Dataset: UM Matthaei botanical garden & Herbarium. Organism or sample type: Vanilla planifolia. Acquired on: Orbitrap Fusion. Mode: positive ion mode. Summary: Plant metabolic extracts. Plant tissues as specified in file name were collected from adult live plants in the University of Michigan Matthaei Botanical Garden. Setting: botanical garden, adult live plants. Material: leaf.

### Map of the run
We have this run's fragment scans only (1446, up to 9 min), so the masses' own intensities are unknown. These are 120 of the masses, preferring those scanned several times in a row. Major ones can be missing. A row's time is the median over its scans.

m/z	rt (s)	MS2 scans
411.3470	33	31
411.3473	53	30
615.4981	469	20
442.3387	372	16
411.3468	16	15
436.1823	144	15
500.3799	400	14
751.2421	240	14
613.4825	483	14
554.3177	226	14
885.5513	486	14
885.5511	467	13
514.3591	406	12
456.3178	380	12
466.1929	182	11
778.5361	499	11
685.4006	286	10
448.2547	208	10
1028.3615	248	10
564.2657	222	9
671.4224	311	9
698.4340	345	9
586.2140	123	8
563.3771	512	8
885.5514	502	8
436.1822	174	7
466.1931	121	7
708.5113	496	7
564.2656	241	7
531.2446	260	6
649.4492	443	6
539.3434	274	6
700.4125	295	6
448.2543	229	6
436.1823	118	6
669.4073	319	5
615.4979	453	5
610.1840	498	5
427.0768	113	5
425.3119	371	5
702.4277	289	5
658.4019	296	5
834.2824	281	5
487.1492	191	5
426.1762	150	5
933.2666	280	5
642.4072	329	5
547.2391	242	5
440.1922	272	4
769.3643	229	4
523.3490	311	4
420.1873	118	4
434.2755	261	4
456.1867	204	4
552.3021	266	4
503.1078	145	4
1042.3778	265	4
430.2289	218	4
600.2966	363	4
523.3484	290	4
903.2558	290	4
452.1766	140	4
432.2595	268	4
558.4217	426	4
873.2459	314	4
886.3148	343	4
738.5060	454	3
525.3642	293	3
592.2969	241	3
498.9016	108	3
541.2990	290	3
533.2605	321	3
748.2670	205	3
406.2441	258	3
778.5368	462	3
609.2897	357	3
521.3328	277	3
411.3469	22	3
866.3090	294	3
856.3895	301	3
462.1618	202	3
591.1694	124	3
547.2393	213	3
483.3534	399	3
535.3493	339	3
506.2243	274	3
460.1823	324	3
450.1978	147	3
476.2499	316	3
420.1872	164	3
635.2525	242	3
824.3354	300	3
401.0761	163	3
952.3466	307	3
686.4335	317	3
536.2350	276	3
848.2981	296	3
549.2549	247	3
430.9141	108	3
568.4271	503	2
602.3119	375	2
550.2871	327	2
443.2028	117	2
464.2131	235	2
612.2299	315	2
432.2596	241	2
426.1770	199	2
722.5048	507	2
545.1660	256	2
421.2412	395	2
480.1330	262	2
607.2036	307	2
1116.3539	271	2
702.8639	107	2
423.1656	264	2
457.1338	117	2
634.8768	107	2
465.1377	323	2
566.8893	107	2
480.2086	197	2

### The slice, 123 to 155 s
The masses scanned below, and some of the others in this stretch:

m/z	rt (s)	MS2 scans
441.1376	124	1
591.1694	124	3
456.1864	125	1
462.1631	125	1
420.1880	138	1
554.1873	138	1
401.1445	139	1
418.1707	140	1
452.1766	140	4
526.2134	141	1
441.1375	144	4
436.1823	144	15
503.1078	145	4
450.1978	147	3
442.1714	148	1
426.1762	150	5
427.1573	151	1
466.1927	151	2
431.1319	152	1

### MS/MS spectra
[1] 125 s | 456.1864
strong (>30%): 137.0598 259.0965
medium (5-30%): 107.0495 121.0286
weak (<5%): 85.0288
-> C21H30NO10+; most likely C21H26O10 as [M+NH4]+. No structure assigned. Confidence 0.96.
Assigned peaks: 85.0288 C4H5O2+; 107.0495 C7H7O+; 121.0286 C7H5O2+; 137.0598 C8H9O2+; 259.0965 C15H15O4+

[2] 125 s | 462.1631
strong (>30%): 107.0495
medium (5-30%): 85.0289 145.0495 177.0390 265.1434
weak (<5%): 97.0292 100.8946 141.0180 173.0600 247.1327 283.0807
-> Ion formula probably C19H28NO12+. Confidence 0.53.
Assigned peaks: 85.0289 C4H5O2+; 107.0495 C7H7O+; 145.0495 C6H9O4+; 177.0390 C6H9O6+; 247.1327 C15H19O3+; 265.1434 C15H21O4+

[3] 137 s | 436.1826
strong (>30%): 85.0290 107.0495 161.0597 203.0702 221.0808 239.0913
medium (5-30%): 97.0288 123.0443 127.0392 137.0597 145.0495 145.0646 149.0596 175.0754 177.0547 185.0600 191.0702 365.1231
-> C18H30NO11+; most likely C18H26O11 as [M+NH4]+. No structure assigned. Confidence 0.98.
Assigned peaks: 85.0290 C4H5O2+; 97.0288 C5H5O2+; 107.0495 C7H7O+; 123.0443 C7H7O2+; 127.0392 C6H7O3+; 137.0597 C8H9O2+; 145.0495 C6H9O4+; 145.0646 C10H9O+; 149.0596 C9H9O2+; 161.0597 C10H9O2+; 175.0754 C11H11O2+; 177.0547 C10H9O3+; 185.0600 C12H9O2+; 191.0702 C11H11O3+; 203.0702 C12H11O3+; 221.0808 C12H13O4+; 239.0913 C12H15O5+; 365.1231 C18H21O8+
Candidates for C18H26O11 [M+NH4]+, with the chance of each: OCC1OC(OC2C(O)C(CO)OC(c3ccc(O)cc3)C2O)C(O)C(O)C1O, p=0.16; OCC1OC(OC2C(O)C(CO)OC(c3cccc(O)c3)C2O)C(O)C(O)C1O, p=0.06; something else, p=0.78

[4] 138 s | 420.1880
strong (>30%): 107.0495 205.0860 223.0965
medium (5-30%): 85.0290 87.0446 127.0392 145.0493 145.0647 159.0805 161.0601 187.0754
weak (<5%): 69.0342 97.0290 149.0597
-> C18H30NO10+; most likely C18H26O10 as [M+NH4]+. No structure assigned. Confidence 0.99.
Assigned peaks: 85.0290 C4H5O2+; 87.0446 C4H7O2+; 107.0495 C7H7O+; 127.0392 C6H7O3+; 145.0493 C6H9O4+; 145.0647 C10H9O+; 159.0805 C11H11O+; 161.0601 C10H9O2+; 187.0754 C12H11O2+; 205.0860 C12H13O3+; 223.0965 C12H15O4+

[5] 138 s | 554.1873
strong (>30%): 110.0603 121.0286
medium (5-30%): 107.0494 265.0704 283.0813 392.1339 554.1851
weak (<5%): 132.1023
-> Ion formula probably C23H33NNaO13+. This ion alone may not settle the call. Confidence 0.56.
Assigned peaks: 107.0494 C7H7O+; 110.0603 C6H8NO+; 121.0286 C7H5O2+; 265.0704 C13H13O6+; 283.0813 C13H15O7+; 554.1851 precursor

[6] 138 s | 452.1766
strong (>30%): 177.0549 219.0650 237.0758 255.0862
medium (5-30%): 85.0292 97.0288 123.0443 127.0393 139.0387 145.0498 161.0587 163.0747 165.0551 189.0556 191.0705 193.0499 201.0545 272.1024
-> C18H30NO12+; most likely C18H26O12 as [M+NH4]+. No structure assigned. Confidence 0.99. Likely class: Organooxygen compounds.
Assigned peaks: 85.0292 C4H5O2+; 97.0288 C5H5O2+; 123.0443 C7H7O2+; 127.0393 C6H7O3+; 139.0387 C7H7O3+; 145.0498 C6H9O4+; 163.0747 C10H11O2+; 165.0551 C9H9O3+; 177.0549 C10H9O3+; 189.0556 C11H9O3+; 191.0705 C11H11O3+; 193.0499 C10H9O4+; 201.0545 C12H9O3+; 219.0650 C12H11O4+; 237.0758 C12H13O5+; 255.0862 C12H15O6+

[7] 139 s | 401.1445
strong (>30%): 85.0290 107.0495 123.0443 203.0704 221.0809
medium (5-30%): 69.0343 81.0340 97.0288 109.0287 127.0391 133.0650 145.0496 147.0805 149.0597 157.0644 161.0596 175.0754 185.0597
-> Appears at about the same time as scan 3, and together they fit one molecule, C18H26O11, as [M+NH4]+ there and [M+H-H2O]+ here. The ion is then C18H25O10+.
Assigned peaks: 69.0343 C4H5O+; 81.0340 C5H5O+; 85.0290 C4H5O2+; 97.0288 C5H5O2+; 107.0495 C7H7O+; 109.0287 C6H5O2+; 123.0443 C7H7O2+; 127.0391 C6H7O3+; 133.0650 C9H9O+; 145.0496 C6H9O4+; 147.0805 C10H11O+; 149.0597 C9H9O2+; 157.0644 C11H9O+; 161.0596 C10H9O2+; 175.0754 C11H11O2+; 185.0597 C12H9O2+; 203.0704 C12H11O3+; 221.0809 C12H13O4+
Candidates for C18H26O11 [M+H-H2O]+, with the chance of each: OCC1OC(OC2C(CO)OC(c3ccc(O)cc3)C(O)C2O)C(O)C(O)C1O (in silico), p=0.08; OCC1OC(OC2C(Oc3ccccc3)OC(CO)C(O)C2O)C(O)C(O)C1O, p=0.04; OCC1OC(OCC2OC(c3ccc(O)cc3)C(O)C(O)C2O)C(O)C(O)C1O (in silico), p=0.04; OCC1OC(OC2C(O)C(CO)OC(c3ccc(O)cc3)C2O)C(O)C(O)C1O, p=0.04; something else, p=0.80

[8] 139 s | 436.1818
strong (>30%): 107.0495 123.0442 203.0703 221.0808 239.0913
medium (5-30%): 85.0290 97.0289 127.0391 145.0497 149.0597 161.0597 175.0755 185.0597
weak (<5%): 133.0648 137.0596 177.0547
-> C18H30NO11+; most likely C18H26O11 as [M+NH4]+. No structure assigned. Confidence 0.99.
Assigned peaks: 85.0290 C4H5O2+; 97.0289 C5H5O2+; 107.0495 C7H7O+; 123.0442 C7H7O2+; 127.0391 C6H7O3+; 137.0596 C8H9O2+; 145.0497 C6H9O4+; 149.0597 C9H9O2+; 161.0597 C10H9O2+; 175.0755 C11H11O2+; 177.0547 C10H9O3+; 185.0597 C12H9O2+; 203.0703 C12H11O3+; 221.0808 C12H13O4+; 239.0913 C12H15O5+
Candidates for C18H26O11 [M+NH4]+, with the chance of each: OCC1OC(OC2C(O)C(CO)OC(c3ccc(O)cc3)C2O)C(O)C(O)C1O, p=0.16; OCC1OC(OC2C(O)C(CO)OC(c3cccc(O)c3)C2O)C(O)C(O)C1O, p=0.06; something else, p=0.78

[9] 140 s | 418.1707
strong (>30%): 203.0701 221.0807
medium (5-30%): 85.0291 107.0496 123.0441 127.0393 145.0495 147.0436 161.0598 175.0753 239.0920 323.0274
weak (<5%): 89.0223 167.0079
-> C18H28NO10+; most likely C18H24O10 as [M+NH4]+. No structure assigned. Confidence 0.94.
Assigned peaks: 85.0291 C4H5O2+; 107.0496 C7H7O+; 123.0441 C7H7O2+; 127.0393 C6H7O3+; 145.0495 C6H9O4+; 147.0436 C9H7O2+; 161.0598 C10H9O2+; 175.0753 C11H11O2+; 203.0701 C12H11O3+; 221.0807 C12H13O4+; 239.0920 C12H15O5+

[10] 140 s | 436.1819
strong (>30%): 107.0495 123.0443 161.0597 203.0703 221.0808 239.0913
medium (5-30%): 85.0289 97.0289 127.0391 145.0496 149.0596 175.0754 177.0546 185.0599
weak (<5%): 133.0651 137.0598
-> C18H30NO11+; most likely C18H26O11 as [M+NH4]+. No structure assigned. Confidence 0.99.
Assigned peaks: 85.0289 C4H5O2+; 97.0289 C5H5O2+; 107.0495 C7H7O+; 123.0443 C7H7O2+; 127.0391 C6H7O3+; 145.0496 C6H9O4+; 149.0596 C9H9O2+; 161.0597 C10H9O2+; 175.0754 C11H11O2+; 177.0546 C10H9O3+; 185.0599 C12H9O2+; 203.0703 C12H11O3+; 221.0808 C12H13O4+; 239.0913 C12H15O5+
Candidates for C18H26O11 [M+NH4]+, with the chance of each: OCC1OC(OC2C(O)C(CO)OC(c3ccc(O)cc3)C2O)C(O)C(O)C1O, p=0.16; OCC1OC(OC2C(O)C(CO)OC(c3cccc(O)c3)C2O)C(O)C(O)C1O, p=0.06; something else, p=0.78

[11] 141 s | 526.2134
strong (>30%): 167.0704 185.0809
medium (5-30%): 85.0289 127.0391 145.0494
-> Ion formula C21H36NO14+; adduct and structure open. Confidence 1.00.
Assigned peaks: 85.0289 C4H5O2+; 127.0391 C6H7O3+; 145.0494 C6H9O4+; 167.0704 C9H11O3+; 185.0809 C9H13O4+

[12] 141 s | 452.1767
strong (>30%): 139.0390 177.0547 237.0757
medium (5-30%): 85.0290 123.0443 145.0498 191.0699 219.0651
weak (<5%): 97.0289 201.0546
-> C18H30NO12+; most likely C18H26O12 as [M+NH4]+. No structure assigned. Confidence 0.99. Likely class: Organooxygen compounds.
Assigned peaks: 85.0290 C4H5O2+; 123.0443 C7H7O2+; 139.0390 C7H7O3+; 145.0498 C6H9O4+; 177.0547 C10H9O3+; 191.0699 C11H11O3+; 219.0651 C12H11O4+; 237.0757 C12H13O5+

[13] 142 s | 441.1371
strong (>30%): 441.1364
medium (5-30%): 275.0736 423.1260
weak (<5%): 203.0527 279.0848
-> Comes out with scan 3, and the two masses fit one molecule, C18H26O11, as [M+NH4]+ there and [M+Na]+ here. So this ion is probably C18H26NaO11+.
Assigned peaks: 203.0527 C6H12NaO6+; 275.0736 C9H16NaO8+; 279.0848 C12H16NaO6+; 423.1260 C18H24NaO10+ (H2O lost); 441.1364 precursor

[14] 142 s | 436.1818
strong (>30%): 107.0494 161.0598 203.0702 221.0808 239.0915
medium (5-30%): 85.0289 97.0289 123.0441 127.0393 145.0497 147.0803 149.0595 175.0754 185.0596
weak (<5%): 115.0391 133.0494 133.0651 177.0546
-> C18H30NO11+; most likely C18H26O11 as [M+NH4]+. No structure assigned. Confidence 0.99.
Assigned peaks: 85.0289 C4H5O2+; 97.0289 C5H5O2+; 107.0494 C7H7O+; 115.0391 C5H7O3+; 123.0441 C7H7O2+; 127.0393 C6H7O3+; 133.0494 C5H9O4+; 133.0651 C9H9O+; 145.0497 C6H9O4+; 147.0803 C10H11O+; 149.0595 C9H9O2+; 161.0598 C10H9O2+; 175.0754 C11H11O2+; 177.0546 C10H9O3+; 185.0596 C12H9O2+; 203.0702 C12H11O3+; 221.0808 C12H13O4+; 239.0915 C12H15O5+
Candidates for C18H26O11 [M+NH4]+, with the chance of each: OCC1OC(OC2C(O)C(CO)OC(c3ccc(O)cc3)C2O)C(O)C(O)C1O, p=0.16; OCC1OC(OC2C(O)C(CO)OC(c3cccc(O)c3)C2O)C(O)C(O)C1O, p=0.06; something else, p=0.78

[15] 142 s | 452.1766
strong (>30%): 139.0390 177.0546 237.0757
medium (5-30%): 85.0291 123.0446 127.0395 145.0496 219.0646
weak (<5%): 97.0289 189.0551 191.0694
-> C18H30NO12+; most likely C18H26O12 as [M+NH4]+. No structure assigned. Confidence 0.98. Likely class: Organooxygen compounds.
Assigned peaks: 85.0291 C4H5O2+; 97.0289 C5H5O2+; 123.0446 C7H7O2+; 127.0395 C6H7O3+; 139.0390 C7H7O3+; 145.0496 C6H9O4+; 177.0546 C10H9O3+; 219.0646 C12H11O4+; 237.0757 C12H13O5+

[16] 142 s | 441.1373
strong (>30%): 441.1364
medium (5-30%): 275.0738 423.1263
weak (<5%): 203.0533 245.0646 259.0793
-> Comes out with scan 3, and together they fit one molecule, C18H26O11, as [M+NH4]+ there and [M+Na]+ here. So this ion is probably C18H26NaO11+.
Assigned peaks: 203.0533 C6H12NaO6+; 259.0793 C9H16NaO7+; 275.0738 C9H16NaO8+; 423.1263 C18H24NaO10+ (H2O lost); 441.1364 precursor

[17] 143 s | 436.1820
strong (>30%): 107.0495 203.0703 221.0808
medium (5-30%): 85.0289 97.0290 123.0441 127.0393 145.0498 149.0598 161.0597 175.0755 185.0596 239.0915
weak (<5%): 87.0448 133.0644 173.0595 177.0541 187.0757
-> C18H30NO11+; most likely C18H26O11 as [M+NH4]+. No structure assigned. Confidence 0.99.
Assigned peaks: 85.0289 C4H5O2+; 97.0290 C5H5O2+; 107.0495 C7H7O+; 123.0441 C7H7O2+; 127.0393 C6H7O3+; 145.0498 C6H9O4+; 149.0598 C9H9O2+; 161.0597 C10H9O2+; 175.0755 C11H11O2+; 185.0596 C12H9O2+; 187.0757 C12H11O2+; 203.0703 C12H11O3+; 221.0808 C12H13O4+; 239.0915 C12H15O5+
Candidates for C18H26O11 [M+NH4]+, with the chance of each: OCC1OC(OC2C(O)C(CO)OC(c3ccc(O)cc3)C2O)C(O)C(O)C1O, p=0.16; OCC1OC(OC2C(O)C(CO)OC(c3cccc(O)c3)C2O)C(O)C(O)C1O, p=0.06; something else, p=0.78

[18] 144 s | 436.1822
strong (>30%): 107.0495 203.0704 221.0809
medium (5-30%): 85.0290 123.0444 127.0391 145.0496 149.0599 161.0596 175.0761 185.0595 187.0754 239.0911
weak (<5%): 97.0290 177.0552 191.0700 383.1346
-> C18H30NO11+; most likely C18H26O11 as [M+NH4]+. No structure assigned. Confidence 0.98.
Assigned peaks: 85.0290 C4H5O2+; 107.0495 C7H7O+; 123.0444 C7H7O2+; 127.0391 C6H7O3+; 145.0496 C6H9O4+; 149.0599 C9H9O2+; 161.0596 C10H9O2+; 175.0761 C11H11O2+; 177.0552 C10H9O3+; 185.0595 C12H9O2+; 187.0754 C12H11O2+; 203.0704 C12H11O3+; 221.0809 C12H13O4+; 239.0911 C12H15O5+
Candidates for C18H26O11 [M+NH4]+, with the chance of each: OCC1OC(OC2C(O)C(CO)OC(c3ccc(O)cc3)C2O)C(O)C(O)C1O, p=0.16; OCC1OC(OC2C(O)C(CO)OC(c3cccc(O)c3)C2O)C(O)C(O)C1O, p=0.06; something else, p=0.78

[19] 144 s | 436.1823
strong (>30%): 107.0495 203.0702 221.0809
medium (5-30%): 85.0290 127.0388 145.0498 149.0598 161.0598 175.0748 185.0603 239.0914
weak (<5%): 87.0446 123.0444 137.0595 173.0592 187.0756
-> C18H30NO11+; most likely C18H26O11 as [M+NH4]+. No structure assigned. Confidence 0.98.
Assigned peaks: 85.0290 C4H5O2+; 107.0495 C7H7O+; 127.0388 C6H7O3+; 145.0498 C6H9O4+; 149.0598 C9H9O2+; 161.0598 C10H9O2+; 173.0592 C11H9O2+; 175.0748 C11H11O2+; 185.0603 C12H9O2+; 187.0756 C12H11O2+; 203.0702 C12H11O3+; 221.0809 C12H13O4+; 239.0914 C12H15O5+
Candidates for C18H26O11 [M+NH4]+, with the chance of each: OCC1OC(OC2C(O)C(CO)OC(c3ccc(O)cc3)C2O)C(O)C(O)C1O, p=0.16; OCC1OC(OC2C(O)C(CO)OC(c3cccc(O)c3)C2O)C(O)C(O)C1O, p=0.06; something else, p=0.78

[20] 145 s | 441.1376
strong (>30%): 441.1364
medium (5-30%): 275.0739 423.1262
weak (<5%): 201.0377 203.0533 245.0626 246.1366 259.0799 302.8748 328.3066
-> Comes out with scan 3, and together they fit one molecule, C18H26O11, as [M+NH4]+ there and [M+Na]+ here. That would make the ion C18H26NaO11+.
Assigned peaks: 203.0533 C6H12NaO6+; 245.0626 C8H14NaO7+; 259.0799 C9H16NaO7+; 275.0739 C9H16NaO8+; 423.1262 C18H24NaO10+ (H2O lost); 441.1364 precursor

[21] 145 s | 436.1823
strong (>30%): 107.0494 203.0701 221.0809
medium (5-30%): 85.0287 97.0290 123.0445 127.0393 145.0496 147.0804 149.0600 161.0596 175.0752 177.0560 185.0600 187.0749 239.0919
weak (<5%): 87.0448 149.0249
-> C18H30NO11+; most likely C18H26O11 as [M+NH4]+. No structure assigned. Confidence 0.98.
Assigned peaks: 85.0287 C4H5O2+; 87.0448 C4H7O2+; 97.0290 C5H5O2+; 107.0494 C7H7O+; 123.0445 C7H7O2+; 127.0393 C6H7O3+; 145.0496 C6H9O4+; 147.0804 C10H11O+; 149.0600 C9H9O2+; 161.0596 C10H9O2+; 175.0752 C11H11O2+; 185.0600 C12H9O2+; 187.0749 C12H11O2+; 203.0701 C12H11O3+; 221.0809 C12H13O4+; 239.0919 C12H15O5+
Candidates for C18H26O11 [M+NH4]+, with the chance of each: OCC1OC(OC2C(O)C(CO)OC(c3ccc(O)cc3)C2O)C(O)C(O)C1O, p=0.16; OCC1OC(OC2C(O)C(CO)OC(c3cccc(O)c3)C2O)C(O)C(O)C1O, p=0.06; something else, p=0.78

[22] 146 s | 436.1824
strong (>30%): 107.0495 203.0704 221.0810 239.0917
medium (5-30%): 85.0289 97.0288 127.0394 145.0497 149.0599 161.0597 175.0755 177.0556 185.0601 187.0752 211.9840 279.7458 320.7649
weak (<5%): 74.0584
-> C18H30NO11+; most likely C18H26O11 as [M+NH4]+. No structure assigned. Confidence 0.97.
Assigned peaks: 85.0289 C4H5O2+; 97.0288 C5H5O2+; 107.0495 C7H7O+; 127.0394 C6H7O3+; 145.0497 C6H9O4+; 149.0599 C9H9O2+; 161.0597 C10H9O2+; 175.0755 C11H11O2+; 177.0556 C10H9O3+; 185.0601 C12H9O2+; 187.0752 C12H11O2+; 203.0704 C12H11O3+; 221.0810 C12H13O4+; 239.0917 C12H15O5+
Candidates for C18H26O11 [M+NH4]+, with the chance of each: OCC1OC(OC2C(O)C(CO)OC(c3ccc(O)cc3)C2O)C(O)C(O)C1O, p=0.16; OCC1OC(OC2C(O)C(CO)OC(c3cccc(O)c3)C2O)C(O)C(O)C1O, p=0.06; something else, p=0.78

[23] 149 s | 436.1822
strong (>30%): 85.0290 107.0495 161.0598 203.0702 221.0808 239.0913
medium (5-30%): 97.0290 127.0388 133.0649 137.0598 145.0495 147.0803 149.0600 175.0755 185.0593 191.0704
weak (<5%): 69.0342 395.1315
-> C18H30NO11+; most likely C18H26O11 as [M+NH4]+. No structure assigned. Confidence 0.98.
Assigned peaks: 69.0342 C4H5O+; 85.0290 C4H5O2+; 97.0290 C5H5O2+; 107.0495 C7H7O+; 127.0388 C6H7O3+; 133.0649 C9H9O+; 137.0598 C8H9O2+; 145.0495 C6H9O4+; 147.0803 C10H11O+; 149.0600 C9H9O2+; 161.0598 C10H9O2+; 175.0755 C11H11O2+; 185.0593 C12H9O2+; 191.0704 C11H11O3+; 203.0702 C12H11O3+; 221.0808 C12H13O4+; 239.0913 C12H15O5+
Candidates for C18H26O11 [M+NH4]+, with the chance of each: OCC1OC(OC2C(O)C(CO)OC(c3ccc(O)cc3)C2O)C(O)C(O)C1O, p=0.16; OCC1OC(OC2C(O)C(CO)OC(c3cccc(O)c3)C2O)C(O)C(O)C1O, p=0.06; something else, p=0.78

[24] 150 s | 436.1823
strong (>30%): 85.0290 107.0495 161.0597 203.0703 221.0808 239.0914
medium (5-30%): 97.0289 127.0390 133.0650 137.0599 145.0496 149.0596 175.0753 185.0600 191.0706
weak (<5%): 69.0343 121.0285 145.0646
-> C18H30NO11+; most likely C18H26O11 as [M+NH4]+. No structure assigned. Confidence 0.98.
Assigned peaks: 69.0343 C4H5O+; 85.0290 C4H5O2+; 97.0289 C5H5O2+; 107.0495 C7H7O+; 127.0390 C6H7O3+; 133.0650 C9H9O+; 137.0599 C8H9O2+; 145.0496 C6H9O4+; 145.0646 C10H9O+; 149.0596 C9H9O2+; 161.0597 C10H9O2+; 175.0753 C11H11O2+; 185.0600 C12H9O2+; 191.0706 C11H11O3+; 203.0703 C12H11O3+; 221.0808 C12H13O4+; 239.0914 C12H15O5+
Candidates for C18H26O11 [M+NH4]+, with the chance of each: OCC1OC(OC2C(O)C(CO)OC(c3ccc(O)cc3)C2O)C(O)C(O)C1O, p=0.16; OCC1OC(OC2C(O)C(CO)OC(c3cccc(O)c3)C2O)C(O)C(O)C1O, p=0.06; something else, p=0.78

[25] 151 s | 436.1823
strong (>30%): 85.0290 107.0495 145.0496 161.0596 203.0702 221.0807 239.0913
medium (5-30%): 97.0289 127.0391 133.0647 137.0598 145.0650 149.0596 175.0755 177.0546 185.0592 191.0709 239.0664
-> C18H30NO11+; most likely C18H26O11 as [M+NH4]+. No structure assigned. Confidence 0.98.
Assigned peaks: 85.0290 C4H5O2+; 97.0289 C5H5O2+; 107.0495 C7H7O+; 127.0391 C6H7O3+; 133.0647 C9H9O+; 137.0598 C8H9O2+; 145.0496 C6H9O4+; 145.0650 C10H9O+; 149.0596 C9H9O2+; 161.0596 C10H9O2+; 175.0755 C11H11O2+; 177.0546 C10H9O3+; 185.0592 C12H9O2+; 191.0709 C11H11O3+; 203.0702 C12H11O3+; 221.0807 C12H13O4+; 239.0913 C12H15O5+
Candidates for C18H26O11 [M+NH4]+, with the chance of each: OCC1OC(OC2C(O)C(CO)OC(c3ccc(O)cc3)C2O)C(O)C(O)C1O, p=0.16; OCC1OC(OC2C(O)C(CO)OC(c3cccc(O)c3)C2O)C(O)C(O)C1O, p=0.06; something else, p=0.78

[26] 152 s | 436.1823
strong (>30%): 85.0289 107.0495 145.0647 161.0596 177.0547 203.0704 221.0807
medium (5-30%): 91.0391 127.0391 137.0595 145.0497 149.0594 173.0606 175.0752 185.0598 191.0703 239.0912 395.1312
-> C18H30NO11+; most likely C18H26O11 as [M+NH4]+. No structure assigned. Confidence 0.97.
Assigned peaks: 85.0289 C4H5O2+; 91.0391 C3H7O3+; 107.0495 C7H7O+; 127.0391 C6H7O3+; 137.0595 C8H9O2+; 145.0497 C6H9O4+; 145.0647 C10H9O+; 149.0594 C9H9O2+; 161.0596 C10H9O2+; 173.0606 C11H9O2+; 175.0752 C11H11O2+; 177.0547 C10H9O3+; 185.0598 C12H9O2+; 191.0703 C11H11O3+; 203.0704 C12H11O3+; 221.0807 C12H13O4+; 239.0912 C12H15O5+
Candidates for C18H26O11 [M+NH4]+, with the chance of each: OCC1OC(OC2C(O)C(CO)OC(c3ccc(O)cc3)C2O)C(O)C(O)C1O, p=0.16; OCC1OC(OC2C(O)C(CO)OC(c3cccc(O)c3)C2O)C(O)C(O)C1O, p=0.06; something else, p=0.78

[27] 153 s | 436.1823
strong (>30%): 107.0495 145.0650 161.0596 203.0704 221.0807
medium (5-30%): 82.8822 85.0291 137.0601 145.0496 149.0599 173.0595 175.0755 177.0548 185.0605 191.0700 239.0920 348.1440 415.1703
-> C18H30NO11+; most likely C18H26O11 as [M+NH4]+. No structure assigned. Confidence 0.95.
Assigned peaks: 85.0291 C4H5O2+; 107.0495 C7H7O+; 137.0601 C8H9O2+; 145.0496 C6H9O4+; 145.0650 C10H9O+; 149.0599 C9H9O2+; 161.0596 C10H9O2+; 173.0595 C11H9O2+; 175.0755 C11H11O2+; 177.0548 C10H9O3+; 185.0605 C12H9O2+; 191.0700 C11H11O3+; 203.0704 C12H11O3+; 221.0807 C12H13O4+; 239.0920 C12H15O5+
Candidates for C18H26O11 [M+NH4]+, with the chance of each: OCC1OC(OC2C(O)C(CO)OC(c3ccc(O)cc3)C2O)C(O)C(O)C1O, p=0.16; OCC1OC(OC2C(O)C(CO)OC(c3cccc(O)c3)C2O)C(O)C(O)C1O, p=0.06; something else, p=0.78

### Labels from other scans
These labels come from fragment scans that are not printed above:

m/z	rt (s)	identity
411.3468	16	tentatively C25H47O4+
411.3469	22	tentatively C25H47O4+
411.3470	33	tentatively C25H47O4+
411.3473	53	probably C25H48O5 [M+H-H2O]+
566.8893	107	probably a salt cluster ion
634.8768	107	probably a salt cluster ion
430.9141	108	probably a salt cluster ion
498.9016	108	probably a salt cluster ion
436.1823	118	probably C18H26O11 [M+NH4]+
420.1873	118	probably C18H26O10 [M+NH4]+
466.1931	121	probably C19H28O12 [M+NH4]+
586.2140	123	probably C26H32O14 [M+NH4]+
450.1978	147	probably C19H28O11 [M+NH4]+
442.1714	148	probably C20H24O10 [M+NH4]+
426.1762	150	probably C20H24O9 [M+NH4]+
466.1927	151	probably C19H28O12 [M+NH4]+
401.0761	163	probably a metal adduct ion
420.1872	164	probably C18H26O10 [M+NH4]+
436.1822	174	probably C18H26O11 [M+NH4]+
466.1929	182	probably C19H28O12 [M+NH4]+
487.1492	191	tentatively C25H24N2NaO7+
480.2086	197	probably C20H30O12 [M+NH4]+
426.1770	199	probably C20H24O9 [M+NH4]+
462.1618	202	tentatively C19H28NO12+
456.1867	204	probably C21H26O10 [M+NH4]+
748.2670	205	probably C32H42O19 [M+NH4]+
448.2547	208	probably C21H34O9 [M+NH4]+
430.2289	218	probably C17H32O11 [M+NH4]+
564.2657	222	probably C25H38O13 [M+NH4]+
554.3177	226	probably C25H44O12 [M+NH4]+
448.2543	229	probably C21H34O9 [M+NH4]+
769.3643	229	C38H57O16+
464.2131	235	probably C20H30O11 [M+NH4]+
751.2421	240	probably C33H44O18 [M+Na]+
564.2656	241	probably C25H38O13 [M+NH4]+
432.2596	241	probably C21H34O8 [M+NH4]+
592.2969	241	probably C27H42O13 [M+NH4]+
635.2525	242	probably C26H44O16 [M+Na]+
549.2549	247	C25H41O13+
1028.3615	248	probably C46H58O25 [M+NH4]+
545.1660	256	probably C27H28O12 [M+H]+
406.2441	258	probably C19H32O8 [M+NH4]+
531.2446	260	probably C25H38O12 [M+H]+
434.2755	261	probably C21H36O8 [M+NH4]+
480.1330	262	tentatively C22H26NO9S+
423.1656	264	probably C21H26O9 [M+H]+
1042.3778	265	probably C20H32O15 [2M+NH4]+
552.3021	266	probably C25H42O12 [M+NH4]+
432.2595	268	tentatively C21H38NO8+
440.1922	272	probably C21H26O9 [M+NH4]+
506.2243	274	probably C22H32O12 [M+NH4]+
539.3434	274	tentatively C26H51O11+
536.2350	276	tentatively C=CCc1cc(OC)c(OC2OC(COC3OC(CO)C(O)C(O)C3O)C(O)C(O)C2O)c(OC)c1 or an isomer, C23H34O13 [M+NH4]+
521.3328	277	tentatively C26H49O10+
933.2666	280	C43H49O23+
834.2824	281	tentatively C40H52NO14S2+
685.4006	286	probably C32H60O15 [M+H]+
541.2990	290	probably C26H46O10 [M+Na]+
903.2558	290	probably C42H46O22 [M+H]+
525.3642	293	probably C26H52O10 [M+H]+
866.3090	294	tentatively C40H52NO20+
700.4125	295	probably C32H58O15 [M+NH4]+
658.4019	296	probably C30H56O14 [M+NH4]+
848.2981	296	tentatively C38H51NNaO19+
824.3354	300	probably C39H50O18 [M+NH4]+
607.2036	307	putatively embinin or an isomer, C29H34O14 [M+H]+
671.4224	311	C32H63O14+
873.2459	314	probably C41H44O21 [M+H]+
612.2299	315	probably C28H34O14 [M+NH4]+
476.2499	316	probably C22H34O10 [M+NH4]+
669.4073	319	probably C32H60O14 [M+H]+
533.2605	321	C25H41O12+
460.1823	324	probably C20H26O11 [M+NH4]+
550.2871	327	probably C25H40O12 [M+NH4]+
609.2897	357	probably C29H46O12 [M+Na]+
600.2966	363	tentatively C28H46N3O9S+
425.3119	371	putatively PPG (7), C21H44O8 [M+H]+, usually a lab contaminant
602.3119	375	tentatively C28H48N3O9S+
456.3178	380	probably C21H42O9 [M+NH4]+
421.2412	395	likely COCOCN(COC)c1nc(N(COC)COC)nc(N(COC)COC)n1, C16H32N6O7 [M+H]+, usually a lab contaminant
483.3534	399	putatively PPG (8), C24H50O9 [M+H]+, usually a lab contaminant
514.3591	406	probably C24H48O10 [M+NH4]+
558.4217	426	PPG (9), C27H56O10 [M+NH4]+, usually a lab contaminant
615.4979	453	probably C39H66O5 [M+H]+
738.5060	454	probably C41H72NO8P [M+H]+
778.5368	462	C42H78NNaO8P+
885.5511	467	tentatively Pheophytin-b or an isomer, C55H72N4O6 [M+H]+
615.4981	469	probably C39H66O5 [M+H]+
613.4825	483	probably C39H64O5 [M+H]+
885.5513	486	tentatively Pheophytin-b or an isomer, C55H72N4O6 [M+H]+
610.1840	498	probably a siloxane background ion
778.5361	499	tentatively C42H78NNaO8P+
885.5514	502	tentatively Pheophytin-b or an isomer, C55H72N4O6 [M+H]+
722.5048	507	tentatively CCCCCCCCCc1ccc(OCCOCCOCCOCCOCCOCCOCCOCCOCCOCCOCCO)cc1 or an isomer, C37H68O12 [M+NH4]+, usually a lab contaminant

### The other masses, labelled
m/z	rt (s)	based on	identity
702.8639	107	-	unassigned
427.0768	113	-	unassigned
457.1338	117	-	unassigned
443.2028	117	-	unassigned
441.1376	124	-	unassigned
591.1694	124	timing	probably [M+Na]+ of the molecule that gives 586.2140 (C26H32O14)
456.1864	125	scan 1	probably C21H26O10 [M+NH4]+
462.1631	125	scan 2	tentatively C19H28NO12+
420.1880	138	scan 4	probably C18H26O10 [M+NH4]+
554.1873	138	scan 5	tentatively C23H33NNaO13+
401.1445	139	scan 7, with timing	probably [M+H-H2O]+ of the molecule that gives 436.1823 (C18H26O11)
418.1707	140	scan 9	probably C18H24O10 [M+NH4]+
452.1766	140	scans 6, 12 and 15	probably C18H26O12 [M+NH4]+
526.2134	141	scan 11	C21H36NO14+
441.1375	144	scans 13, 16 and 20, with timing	probably [M+Na]+ of the molecule that gives 436.1823 (C18H26O11)
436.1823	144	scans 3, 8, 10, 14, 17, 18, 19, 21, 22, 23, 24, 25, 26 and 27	probably C18H26O11 [M+NH4]+
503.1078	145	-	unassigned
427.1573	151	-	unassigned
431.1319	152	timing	probably [M+Na]+ of the molecule that gives 426.1762 (C20H24O9)
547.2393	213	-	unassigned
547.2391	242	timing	probably [M+H]+ of the molecule that gives 564.2656 (C25H38O13)
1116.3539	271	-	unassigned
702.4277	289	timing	probably [M+NH4]+ of the molecule that gives 685.4006 (C32H60O15)
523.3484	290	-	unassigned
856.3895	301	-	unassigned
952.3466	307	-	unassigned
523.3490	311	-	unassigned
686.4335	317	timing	probably [M+NH4]+ of the molecule that gives 669.4073 (C32H60O14)
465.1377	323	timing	probably [M+Na]+ of the molecule that gives 460.1823 (C20H26O11)
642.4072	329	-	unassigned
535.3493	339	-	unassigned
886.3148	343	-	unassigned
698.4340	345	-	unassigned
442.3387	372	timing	probably [M+NH4]+ of the molecule that gives 425.3119 (putatively PPG (7)), usually a lab contaminant
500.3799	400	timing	probably [M+NH4]+ of the molecule that gives 483.3534 (putatively PPG (8)), usually a lab contaminant
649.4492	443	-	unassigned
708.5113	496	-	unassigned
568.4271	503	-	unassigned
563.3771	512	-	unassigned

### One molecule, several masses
- At 123 s, 2 masses probably come from one molecule, C26H32O14: 586.2140 [M+NH4]+ and 591.1694 [M+Na]+.
- At 144 s, 3 masses probably come from one molecule, C18H26O11: 436.1823 [M+NH4]+, 441.1375 [M+Na]+ and 401.1445 [M+H-H2O]+.
- At 150 s, 2 masses probably come from one molecule, C20H24O9: 426.1762 [M+NH4]+ and 431.1319 [M+Na]+.
- At 241 s, 2 masses probably come from one molecule, C25H38O13: 564.2656 [M+NH4]+ and 547.2391 [M+H]+.
- At 286 s, 2 masses probably come from one molecule, C32H60O15: 685.4006 [M+H]+ and 702.4277 [M+NH4]+.
- At 319 s, 2 masses probably come from one molecule, C32H60O14: 669.4073 [M+H]+ and 686.4335 [M+NH4]+.
- At 324 s, 2 masses probably come from one molecule, C20H26O11: 460.1823 [M+NH4]+ and 465.1377 [M+Na]+.
- At 371 s, 2 masses probably come from one molecule, putatively PPG (7) (C21H44O8), usually a lab contaminant: 425.3119 [M+H]+ and 442.3387 [M+NH4]+.
- At 399 s, 2 masses probably come from one molecule, putatively PPG (8) (C24H50O9), usually a lab contaminant: 483.3534 [M+H]+ and 500.3799 [M+NH4]+.